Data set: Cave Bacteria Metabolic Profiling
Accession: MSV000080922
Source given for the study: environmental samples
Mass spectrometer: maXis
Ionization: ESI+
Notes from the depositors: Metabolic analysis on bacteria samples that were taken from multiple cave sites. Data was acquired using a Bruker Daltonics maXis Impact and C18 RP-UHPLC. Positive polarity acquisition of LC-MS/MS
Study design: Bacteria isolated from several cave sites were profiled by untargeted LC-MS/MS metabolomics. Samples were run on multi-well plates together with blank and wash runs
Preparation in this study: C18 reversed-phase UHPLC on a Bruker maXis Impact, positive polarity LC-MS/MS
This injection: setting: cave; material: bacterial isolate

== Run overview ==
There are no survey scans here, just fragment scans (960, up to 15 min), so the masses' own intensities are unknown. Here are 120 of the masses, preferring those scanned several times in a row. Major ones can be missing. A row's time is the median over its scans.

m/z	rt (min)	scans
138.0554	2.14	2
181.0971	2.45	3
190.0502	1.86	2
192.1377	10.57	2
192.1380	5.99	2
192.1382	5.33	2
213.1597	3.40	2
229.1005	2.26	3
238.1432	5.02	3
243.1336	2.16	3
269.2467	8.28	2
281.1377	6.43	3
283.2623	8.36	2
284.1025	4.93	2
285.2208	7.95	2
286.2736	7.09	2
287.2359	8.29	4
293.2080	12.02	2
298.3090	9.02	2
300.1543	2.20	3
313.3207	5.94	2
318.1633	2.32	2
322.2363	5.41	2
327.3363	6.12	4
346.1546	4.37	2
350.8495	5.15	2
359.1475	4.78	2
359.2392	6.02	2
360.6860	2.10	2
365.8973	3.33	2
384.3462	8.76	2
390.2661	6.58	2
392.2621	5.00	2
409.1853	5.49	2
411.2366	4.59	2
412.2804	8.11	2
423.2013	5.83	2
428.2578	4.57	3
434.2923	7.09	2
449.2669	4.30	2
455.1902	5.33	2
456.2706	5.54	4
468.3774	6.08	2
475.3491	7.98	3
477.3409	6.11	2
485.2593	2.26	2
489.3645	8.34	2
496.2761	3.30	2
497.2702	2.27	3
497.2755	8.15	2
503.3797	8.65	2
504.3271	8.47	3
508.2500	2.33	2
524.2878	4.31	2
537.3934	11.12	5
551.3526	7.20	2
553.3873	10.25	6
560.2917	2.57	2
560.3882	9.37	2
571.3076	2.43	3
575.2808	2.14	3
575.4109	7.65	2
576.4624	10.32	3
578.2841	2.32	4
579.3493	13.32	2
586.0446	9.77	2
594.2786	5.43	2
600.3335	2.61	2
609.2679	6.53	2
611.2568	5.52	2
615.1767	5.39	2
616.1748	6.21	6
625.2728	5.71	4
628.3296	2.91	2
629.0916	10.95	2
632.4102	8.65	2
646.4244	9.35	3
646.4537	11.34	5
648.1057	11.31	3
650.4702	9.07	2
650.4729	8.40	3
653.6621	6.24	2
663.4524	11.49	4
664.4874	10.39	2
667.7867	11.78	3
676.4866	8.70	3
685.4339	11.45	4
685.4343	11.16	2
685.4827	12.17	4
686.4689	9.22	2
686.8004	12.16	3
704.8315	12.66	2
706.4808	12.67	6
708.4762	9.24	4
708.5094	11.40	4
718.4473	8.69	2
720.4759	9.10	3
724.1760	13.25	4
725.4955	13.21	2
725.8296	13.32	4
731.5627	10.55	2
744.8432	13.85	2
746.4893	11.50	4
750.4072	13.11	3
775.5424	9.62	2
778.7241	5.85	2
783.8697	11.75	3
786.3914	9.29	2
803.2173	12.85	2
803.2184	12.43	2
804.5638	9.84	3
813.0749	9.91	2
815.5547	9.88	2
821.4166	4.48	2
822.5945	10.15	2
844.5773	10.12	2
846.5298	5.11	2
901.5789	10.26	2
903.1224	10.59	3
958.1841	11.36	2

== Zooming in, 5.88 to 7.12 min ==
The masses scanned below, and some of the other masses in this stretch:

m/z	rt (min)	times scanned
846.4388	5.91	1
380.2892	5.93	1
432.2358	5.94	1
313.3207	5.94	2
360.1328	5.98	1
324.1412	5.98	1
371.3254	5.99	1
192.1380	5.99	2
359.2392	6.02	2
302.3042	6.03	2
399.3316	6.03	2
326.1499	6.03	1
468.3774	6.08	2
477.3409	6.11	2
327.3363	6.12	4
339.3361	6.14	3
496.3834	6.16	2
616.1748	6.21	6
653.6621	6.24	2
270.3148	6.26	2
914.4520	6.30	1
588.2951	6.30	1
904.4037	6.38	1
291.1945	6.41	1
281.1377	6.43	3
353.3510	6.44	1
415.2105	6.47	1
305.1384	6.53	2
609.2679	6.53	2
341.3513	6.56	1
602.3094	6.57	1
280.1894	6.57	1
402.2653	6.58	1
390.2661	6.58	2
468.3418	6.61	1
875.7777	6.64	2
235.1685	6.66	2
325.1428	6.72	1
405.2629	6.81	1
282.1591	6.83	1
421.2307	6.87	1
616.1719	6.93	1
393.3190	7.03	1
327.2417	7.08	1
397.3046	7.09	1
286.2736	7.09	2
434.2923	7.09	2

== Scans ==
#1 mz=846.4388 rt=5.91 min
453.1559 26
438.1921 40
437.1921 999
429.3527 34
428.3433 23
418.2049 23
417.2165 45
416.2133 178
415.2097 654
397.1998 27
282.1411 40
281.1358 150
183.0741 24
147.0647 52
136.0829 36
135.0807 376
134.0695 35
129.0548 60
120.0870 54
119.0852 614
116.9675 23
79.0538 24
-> Best ion formula, uncertain: C48H64NO12+. Another ion of the same compound would help confirm this.
Peak assignments: m/z 281.1358 C15H21O5+ | m/z 147.0647 C6H11O4+ | m/z 135.0807 C9H11O+ | m/z 129.0548 C6H9O3+ | m/z 119.0852 C9H11+

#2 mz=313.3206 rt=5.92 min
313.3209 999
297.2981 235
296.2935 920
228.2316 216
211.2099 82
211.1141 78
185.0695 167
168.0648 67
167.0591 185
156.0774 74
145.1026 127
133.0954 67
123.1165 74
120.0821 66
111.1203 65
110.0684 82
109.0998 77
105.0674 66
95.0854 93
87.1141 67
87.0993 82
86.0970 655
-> C19H41N2O+; most likely C19H40N2O as [M+H]+. No structure assigned.
Chance of each structure for C19H40N2O [M+H]+: N-(3-aminopropyl)hexadecanamide, CCCCCCCCCCCCCCCC(=O)NCCCN: 0.12 | N-(5-aminopentyl)tetradecanamide, CCCCCCCCCCCCCC(=O)NCCCCCN (in silico): 0.04 | something else: 0.84
Peak assignments: m/z 313.3209 precursor | m/z 296.2935 C19H38NO+ (NH3 lost) | m/z 228.2316 C14H30NO+ (C5H11N lost) | m/z 123.1165 C9H15+ | m/z 109.0998 C8H13+ | m/z 95.0854 C7H11+ | m/z 86.0970 C5H12N+

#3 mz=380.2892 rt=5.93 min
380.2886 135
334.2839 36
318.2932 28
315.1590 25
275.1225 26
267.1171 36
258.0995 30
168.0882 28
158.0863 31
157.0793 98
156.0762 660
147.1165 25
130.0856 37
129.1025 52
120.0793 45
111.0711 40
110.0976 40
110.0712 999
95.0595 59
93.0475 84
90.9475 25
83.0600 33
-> C21H38N3O3+; most likely C21H37N3O3 as [M+H]+. No structure assigned. Likely class: Carboxylic acids and derivatives.
Chance of each structure for C21H37N3O3 [M+H]+: 3-(1H-imidazol-5-yl)-2-(pentadecanoylamino)propanoic acid, CCCCCCCCCCCCCCC(=O)NC(Cc1cnc[nH]1)C(=O)O (in silico): 0.09 | His-C15:0, CCCCCCCCCCCCCCC(=O)NC(Cc1ncc[nH]1)C(=O)O: 0.05 | something else: 0.86
Peak assignments: m/z 380.2886 precursor | m/z 156.0762 C6H10N3O2+ | m/z 129.1025 C6H13N2O+ | m/z 120.0793 C8H10N+ | m/z 110.0712 C5H8N3+ | m/z 95.0595 C5H7N2+

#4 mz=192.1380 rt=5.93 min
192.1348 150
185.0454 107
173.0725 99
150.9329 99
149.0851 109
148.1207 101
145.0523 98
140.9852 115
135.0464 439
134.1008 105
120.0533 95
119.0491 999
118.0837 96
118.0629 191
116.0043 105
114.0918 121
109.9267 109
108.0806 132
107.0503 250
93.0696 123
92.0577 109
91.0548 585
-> C12H18NO+; most likely C12H17NO as [M+H]+. No structure assigned.
Chance of each structure for C12H17NO [M+H]+: DEET, CCN(CC)C(=O)c1cccc(C)c1: 0.26 | something else: 0.74
Peak assignments: m/z 119.0491 C8H7O+ (C4H11N lost) | m/z 114.0918 C6H12NO+ (C6H6 lost) | m/z 108.0806 C7H10N+ (C5H8O lost) | m/z 107.0503 C7H7O+ (C5H11N lost) | m/z 93.0696 C7H9+ (C5H9NO lost) | m/z 91.0548 C7H7+

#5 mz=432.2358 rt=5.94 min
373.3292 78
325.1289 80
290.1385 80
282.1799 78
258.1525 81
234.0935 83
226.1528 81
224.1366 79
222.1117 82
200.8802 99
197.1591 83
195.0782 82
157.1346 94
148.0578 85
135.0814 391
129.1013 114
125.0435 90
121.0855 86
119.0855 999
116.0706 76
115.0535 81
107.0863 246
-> Best ion formula, uncertain: C24H34NO6+.
Peak assignments: m/z 290.1385 C16H20NO4+ | m/z 234.0935 C16H12NO+ | m/z 222.1117 C12H16NO3+ | m/z 195.0782 C14H11O+ | m/z 135.0814 C9H11O+ | m/z 125.0435 C3H9O5+ | m/z 121.0855 C5H13O3+ | m/z 119.0855 C9H11+ | m/z 116.0706 C5H10NO2+ | m/z 115.0535 C9H7+ | m/z 107.0863 C8H11+

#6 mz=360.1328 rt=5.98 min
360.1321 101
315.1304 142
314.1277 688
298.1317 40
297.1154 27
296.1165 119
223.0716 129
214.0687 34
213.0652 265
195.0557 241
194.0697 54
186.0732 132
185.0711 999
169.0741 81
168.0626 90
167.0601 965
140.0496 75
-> [M+H]+ of C21H17N3O3, probably O=C(NC(Cc1ccccc1)C(=O)O)c1nccc2c1[nH]c1ccccc12. Likely class: Carboxylic acids and derivatives.
Chance of each structure for C21H17N3O3 [M+H]+: O=C(NC(Cc1ccccc1)C(=O)O)c1nccc2c1[nH]c1ccccc12: 0.73 | O=C(NC(Cc1ccccc1)C(=O)O)c1cc2c(cn1)[nH]c1ccccc12: 0.06 | something else: 0.21
Peak assignments: m/z 360.1321 precursor | m/z 314.1277 C20H16N3O+ (CH2O2 lost) | m/z 298.1317 C20H16N3+ (CH2O3 lost) | m/z 296.1165 C20H14N3+ (CH2O2 + H2O lost) | m/z 213.0652 C12H9N2O2+ | m/z 195.0557 C12H7N2O+ from *C(=O)c1nccc2c1[nH]c1ccccc12 | m/z 194.0697 C12H8N3+ | m/z 185.0711 C11H9N2O+ | m/z 169.0741 C11H9N2+ from *c1nccc2c1[nH]c1ccccc12 | m/z 167.0601 C11H7N2+ from *c1nccc2c1[nH]c1ccccc12 | m/z 140.0496 C10H6N+

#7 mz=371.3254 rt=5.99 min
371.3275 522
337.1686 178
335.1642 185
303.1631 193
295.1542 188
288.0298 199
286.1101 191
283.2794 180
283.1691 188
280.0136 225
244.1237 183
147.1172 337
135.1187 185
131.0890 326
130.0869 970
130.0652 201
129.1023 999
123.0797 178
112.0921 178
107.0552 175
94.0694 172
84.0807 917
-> The ion is C21H43N2O3+.

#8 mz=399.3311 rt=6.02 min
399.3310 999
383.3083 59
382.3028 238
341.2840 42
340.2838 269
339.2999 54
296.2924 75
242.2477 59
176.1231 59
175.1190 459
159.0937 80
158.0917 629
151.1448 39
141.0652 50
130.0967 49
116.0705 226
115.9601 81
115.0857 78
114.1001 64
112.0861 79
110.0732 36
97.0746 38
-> C21H43N4O3+; most likely C21H42N4O3 as [M+H]+. No structure assigned. Likely class: Carboxylic acids and derivatives.
Peak assignments: m/z 399.3310 precursor | m/z 382.3028 C21H40N3O3+ (NH3 lost) | m/z 340.2838 C20H38NO3+ (CH5N3 lost) | m/z 339.2999 C20H39N2O2+ (CH4N2O lost) | m/z 296.2924 C19H38NO+ | m/z 242.2477 C15H32NO+ | m/z 175.1190 C6H15N4O2+ | m/z 158.0917 C6H12N3O2+ | m/z 141.0652 C6H9N2O2+ | m/z 130.0967 C5H12N3O+ | m/z 116.0705 C5H10NO2+ | m/z 115.0857 C5H11N2O+ | m/z 112.0861 C5H10N3+ | m/z 97.0746 C5H9N2+

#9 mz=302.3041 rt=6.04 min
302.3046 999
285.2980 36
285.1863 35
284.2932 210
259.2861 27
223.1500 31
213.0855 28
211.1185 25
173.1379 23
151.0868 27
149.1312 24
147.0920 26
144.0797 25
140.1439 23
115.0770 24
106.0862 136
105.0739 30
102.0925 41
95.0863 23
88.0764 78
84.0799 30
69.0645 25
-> Best ion formula, uncertain: C18H40NO2+.
Chance of each structure for C18H36O2 [M+NH4]+: stearic acid, CCCCCCCCCCCCCCCCCC(=O)O: 0.26 | something else: 0.74
Peak assignments: m/z 302.3046 precursor | m/z 284.2932 C18H38NO+ (H2O lost) | m/z 149.1312 C11H17+ | m/z 140.1439 C9H18N+ | m/z 115.0770 C6H11O2+ | m/z 106.0862 C4H12NO2+ | m/z 102.0925 C5H12NO+ | m/z 95.0863 C7H11+ | m/z 88.0764 C4H10NO+ | m/z 84.0799 C5H10N+

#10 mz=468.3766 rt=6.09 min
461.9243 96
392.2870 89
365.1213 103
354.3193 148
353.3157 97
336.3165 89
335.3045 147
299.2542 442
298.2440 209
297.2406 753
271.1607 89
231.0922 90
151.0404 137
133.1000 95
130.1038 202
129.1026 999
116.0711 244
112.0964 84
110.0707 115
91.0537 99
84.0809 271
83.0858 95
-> Fragments with one fitting formula: 116.0711 C5H10NO2+, 84.0809 C5H10N+, 83.0858 C6H11+. Possible markers: 84.0809 (lysine or pipecolate immonium).

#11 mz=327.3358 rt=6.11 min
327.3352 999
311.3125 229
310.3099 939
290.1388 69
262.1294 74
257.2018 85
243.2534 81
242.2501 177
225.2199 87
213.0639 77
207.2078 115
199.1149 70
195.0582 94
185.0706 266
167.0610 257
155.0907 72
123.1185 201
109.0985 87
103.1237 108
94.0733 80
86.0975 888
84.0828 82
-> C20H43N2O+; most likely C20H42N2O as [M+H]+. No structure assigned.
Peak assignments: m/z 327.3352 precursor | m/z 310.3099 C20H40NO+ (NH3 lost) | m/z 242.2501 C15H32NO+ (C5H11N lost) | m/z 225.2199 C15H29O+ | m/z 123.1185 C9H15+ | m/z 103.1237 C5H15N2+ | m/z 86.0975 C5H12N+

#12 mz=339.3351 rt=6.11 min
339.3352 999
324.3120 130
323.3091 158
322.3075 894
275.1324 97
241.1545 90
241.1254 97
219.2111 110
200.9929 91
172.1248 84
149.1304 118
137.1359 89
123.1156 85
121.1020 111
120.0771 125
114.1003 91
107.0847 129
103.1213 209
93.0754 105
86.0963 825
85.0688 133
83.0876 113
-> C21H43N2O+; most likely C21H42N2O as [M+H]+. No structure assigned.
Peak assignments: m/z 339.3352 precursor | m/z 322.3075 C21H40NO+ (NH3 lost) | m/z 149.1304 C11H17+ | m/z 123.1156 C9H15+ | m/z 121.1020 C9H13+ | m/z 107.0847 C8H11+ | m/z 103.1213 C5H15N2+ | m/z 86.0963 C5H12N+

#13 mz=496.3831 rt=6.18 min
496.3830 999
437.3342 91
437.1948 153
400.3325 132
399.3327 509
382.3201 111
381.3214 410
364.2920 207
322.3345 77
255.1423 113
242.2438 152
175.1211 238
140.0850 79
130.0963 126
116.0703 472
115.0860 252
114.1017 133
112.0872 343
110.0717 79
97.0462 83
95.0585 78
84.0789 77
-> Fragments with one fitting formula: 116.0703 C5H10NO2+, 115.0860 C5H11N2O+, 84.0789 C5H10N+. Possible markers: 84.0789 (lysine or pipecolate immonium).

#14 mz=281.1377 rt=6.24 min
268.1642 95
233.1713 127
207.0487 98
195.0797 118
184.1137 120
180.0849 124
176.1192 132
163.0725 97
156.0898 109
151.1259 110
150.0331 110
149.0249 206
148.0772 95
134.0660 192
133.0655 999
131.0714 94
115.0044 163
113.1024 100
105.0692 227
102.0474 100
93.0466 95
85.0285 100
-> Best ion formula, uncertain: C15H21O5+.
Peak assignments: m/z 195.0797 C14H11O+ | m/z 149.0249 C8H5O3+ | m/z 133.0655 C9H9O+ | m/z 131.0714 C6H11O3+ | m/z 115.0044 C4H3O4+ | m/z 105.0692 C8H9+ | m/z 85.0285 C4H5O2+

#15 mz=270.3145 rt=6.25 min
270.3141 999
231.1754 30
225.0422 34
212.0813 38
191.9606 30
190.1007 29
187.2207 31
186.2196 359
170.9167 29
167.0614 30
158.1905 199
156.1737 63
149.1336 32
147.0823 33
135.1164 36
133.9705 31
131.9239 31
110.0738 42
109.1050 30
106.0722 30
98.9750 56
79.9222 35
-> Best ion formula, uncertain: C18H40N+. Likely class: Organonitrogen compounds.
Peak assignments: m/z 270.3141 precursor | m/z 186.2196 C12H28N+ (C6H12 lost) | m/z 158.1905 C10H24N+ | m/z 156.1737 C10H22N+

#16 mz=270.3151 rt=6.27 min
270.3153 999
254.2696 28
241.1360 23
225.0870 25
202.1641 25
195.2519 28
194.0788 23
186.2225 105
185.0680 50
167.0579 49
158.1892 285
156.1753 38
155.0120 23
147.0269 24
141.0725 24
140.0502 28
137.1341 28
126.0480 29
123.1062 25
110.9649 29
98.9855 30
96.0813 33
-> Best ion formula, uncertain: C18H40N+. Likely class: Organonitrogen compounds.
Peak assignments: m/z 270.3153 precursor | m/z 186.2225 C12H28N+ (C6H12 lost) | m/z 158.1892 C10H24N+ | m/z 156.1753 C10H22N+

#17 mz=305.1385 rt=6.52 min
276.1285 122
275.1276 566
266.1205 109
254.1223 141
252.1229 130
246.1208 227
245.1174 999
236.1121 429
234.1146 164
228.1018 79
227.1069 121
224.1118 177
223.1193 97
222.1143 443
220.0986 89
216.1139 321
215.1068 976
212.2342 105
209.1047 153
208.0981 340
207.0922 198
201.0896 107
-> Reads as calcium adduct ion (CaC12H24N3O2Na+).

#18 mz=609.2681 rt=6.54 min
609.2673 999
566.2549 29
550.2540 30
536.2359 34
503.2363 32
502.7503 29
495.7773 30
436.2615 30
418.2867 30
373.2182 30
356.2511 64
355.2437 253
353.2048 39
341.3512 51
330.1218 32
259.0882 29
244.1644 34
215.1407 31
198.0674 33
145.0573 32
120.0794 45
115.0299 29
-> Not annotated.

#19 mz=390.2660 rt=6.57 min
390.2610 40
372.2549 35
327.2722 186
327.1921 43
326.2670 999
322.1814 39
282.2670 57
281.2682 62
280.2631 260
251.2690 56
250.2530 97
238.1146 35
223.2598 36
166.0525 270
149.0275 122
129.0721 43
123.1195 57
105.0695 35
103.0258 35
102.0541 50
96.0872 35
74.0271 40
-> C20H40NO4S+; most likely C20H39NO4S as [M+H]+. No structure assigned. Likely class: Carboxylic acids and derivatives.
Chance of each structure for C20H39NO4S [M+H]+: 4-methylsulfinyl-2-(pentadecanoylamino)butanoic acid, CCCCCCCCCCCCCCC(=O)NC(CCS(C)=O)C(=O)O (in silico): 0.14 | something else: 0.86
Peak assignments: m/z 326.2670 C19H36NO3+ (CH4OS lost) | m/z 280.2631 C18H34NO+ | m/z 250.2530 C17H32N+ | m/z 166.0525 C5H12NO3S+ | m/z 149.0275 C5H9O3S+ | m/z 129.0721 C7H13S+ | m/z 102.0541 C4H8NO2+

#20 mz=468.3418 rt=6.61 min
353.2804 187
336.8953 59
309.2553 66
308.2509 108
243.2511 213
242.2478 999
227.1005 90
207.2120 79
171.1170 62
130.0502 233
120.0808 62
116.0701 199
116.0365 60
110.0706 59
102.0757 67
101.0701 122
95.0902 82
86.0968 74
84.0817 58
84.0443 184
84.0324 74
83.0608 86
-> Tentative formulas, best first: C25H46N3O5+ 0.08. Fragments with one fitting formula: 116.0701 C5H10NO2+, 101.0701 C4H9N2O+, 86.0968 C5H12N+, 84.0817 C5H10N+.

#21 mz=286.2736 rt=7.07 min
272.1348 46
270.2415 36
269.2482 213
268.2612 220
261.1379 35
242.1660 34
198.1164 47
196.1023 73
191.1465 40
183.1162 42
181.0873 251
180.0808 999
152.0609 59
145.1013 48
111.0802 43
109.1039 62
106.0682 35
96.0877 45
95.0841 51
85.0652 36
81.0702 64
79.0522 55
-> Best ion formula, uncertain: C17H36NO2+. Some main peaks are unassigned, so the spectrum may be mixed.

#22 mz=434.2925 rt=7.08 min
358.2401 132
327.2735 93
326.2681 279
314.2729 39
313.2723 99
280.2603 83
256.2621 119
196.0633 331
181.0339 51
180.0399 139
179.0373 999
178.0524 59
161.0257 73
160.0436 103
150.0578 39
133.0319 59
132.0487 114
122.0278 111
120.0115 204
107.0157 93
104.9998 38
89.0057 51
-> Tentatively CCCCCCCCCCCCCCCC(=O)NC(CSCC(O)CO)C(=O)O or a related isomer (C22H43NO5S, [M+H]+). Likely class: Carboxylic acids and derivatives.
Peak assignments: m/z 358.2401 C19H36NO3S+ (C3H8O2 lost) | m/z 326.2681 C19H36NO3+ | m/z 313.2723 C19H37O3+ | m/z 280.2603 C18H34NO+ | m/z 256.2621 C16H34NO+ | m/z 196.0633 C6H14NO4S+ | m/z 179.0373 C6H11O4S+ | m/z 178.0524 C6H12NO3S+ | m/z 161.0257 C6H9O3S+ | m/z 160.0436 C6H10NO2S+ | m/z 133.0319 C5H9O2S+ | m/z 132.0487 C5H10NOS+ | m/z 122.0278 C3H8NO2S+ | m/z 120.0115 C3H6NO2S+ | m/z 107.0157 C3H7O2S+ | m/z 89.0057 C3H5OS+

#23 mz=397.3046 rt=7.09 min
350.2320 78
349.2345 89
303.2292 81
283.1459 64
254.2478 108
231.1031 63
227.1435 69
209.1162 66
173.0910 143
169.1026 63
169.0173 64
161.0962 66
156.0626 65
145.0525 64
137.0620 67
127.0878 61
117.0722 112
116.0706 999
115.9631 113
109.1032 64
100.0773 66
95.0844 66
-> Tentative formulas, best first: C22H41N2O4+ 0.18. Fragments with one fitting formula: 116.0706 C5H10NO2+, 100.0773 C5H10NO+.

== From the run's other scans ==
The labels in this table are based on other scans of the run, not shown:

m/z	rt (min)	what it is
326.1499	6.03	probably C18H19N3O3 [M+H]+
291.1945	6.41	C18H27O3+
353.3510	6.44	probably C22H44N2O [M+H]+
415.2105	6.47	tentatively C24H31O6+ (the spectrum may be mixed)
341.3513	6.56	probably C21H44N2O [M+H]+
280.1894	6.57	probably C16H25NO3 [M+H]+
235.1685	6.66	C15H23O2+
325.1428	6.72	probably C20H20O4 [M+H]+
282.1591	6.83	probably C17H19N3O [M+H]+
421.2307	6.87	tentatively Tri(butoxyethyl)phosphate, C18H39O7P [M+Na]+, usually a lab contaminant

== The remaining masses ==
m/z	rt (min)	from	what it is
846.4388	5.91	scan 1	tentatively C48H64NO12+
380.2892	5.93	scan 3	probably C21H37N3O3 [M+H]+
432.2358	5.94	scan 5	tentatively C24H34NO6+
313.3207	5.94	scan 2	probably C19H40N2O [M+H]+
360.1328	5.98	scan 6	likely O=C(NC(Cc1ccccc1)C(=O)O)c1nccc2c1[nH]c1ccccc12, C21H17N3O3 [M+H]+
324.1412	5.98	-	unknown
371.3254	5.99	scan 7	probably C21H43N2O3+
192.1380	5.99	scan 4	probably C12H17NO [M+H]+
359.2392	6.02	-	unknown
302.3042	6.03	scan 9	tentatively C18H40NO2+
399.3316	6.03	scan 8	probably C21H42N4O3 [M+H]+
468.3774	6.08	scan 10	unknown
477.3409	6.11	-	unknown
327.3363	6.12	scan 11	probably C20H42N2O [M+H]+
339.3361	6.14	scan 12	probably C21H42N2O [M+H]+
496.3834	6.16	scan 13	unknown
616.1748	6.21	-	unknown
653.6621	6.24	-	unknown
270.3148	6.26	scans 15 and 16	tentatively C18H40N+
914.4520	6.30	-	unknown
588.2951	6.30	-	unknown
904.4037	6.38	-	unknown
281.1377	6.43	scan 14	tentatively C15H21O5+
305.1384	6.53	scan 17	probably a calcium adduct ion
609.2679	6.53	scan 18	unknown
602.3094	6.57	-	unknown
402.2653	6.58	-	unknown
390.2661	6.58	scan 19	probably C20H39NO4S [M+H]+
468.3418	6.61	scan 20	unknown
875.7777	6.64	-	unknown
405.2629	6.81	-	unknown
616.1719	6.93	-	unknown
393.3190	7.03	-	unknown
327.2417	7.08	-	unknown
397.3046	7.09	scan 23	unknown
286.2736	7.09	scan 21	tentatively C17H36NO2+ (the spectrum may be mixed)
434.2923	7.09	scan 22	tentatively CCCCCCCCCCCCCCCC(=O)NC(CSCC(O)CO)C(=O)O or an isomer, C22H43NO5S [M+H]+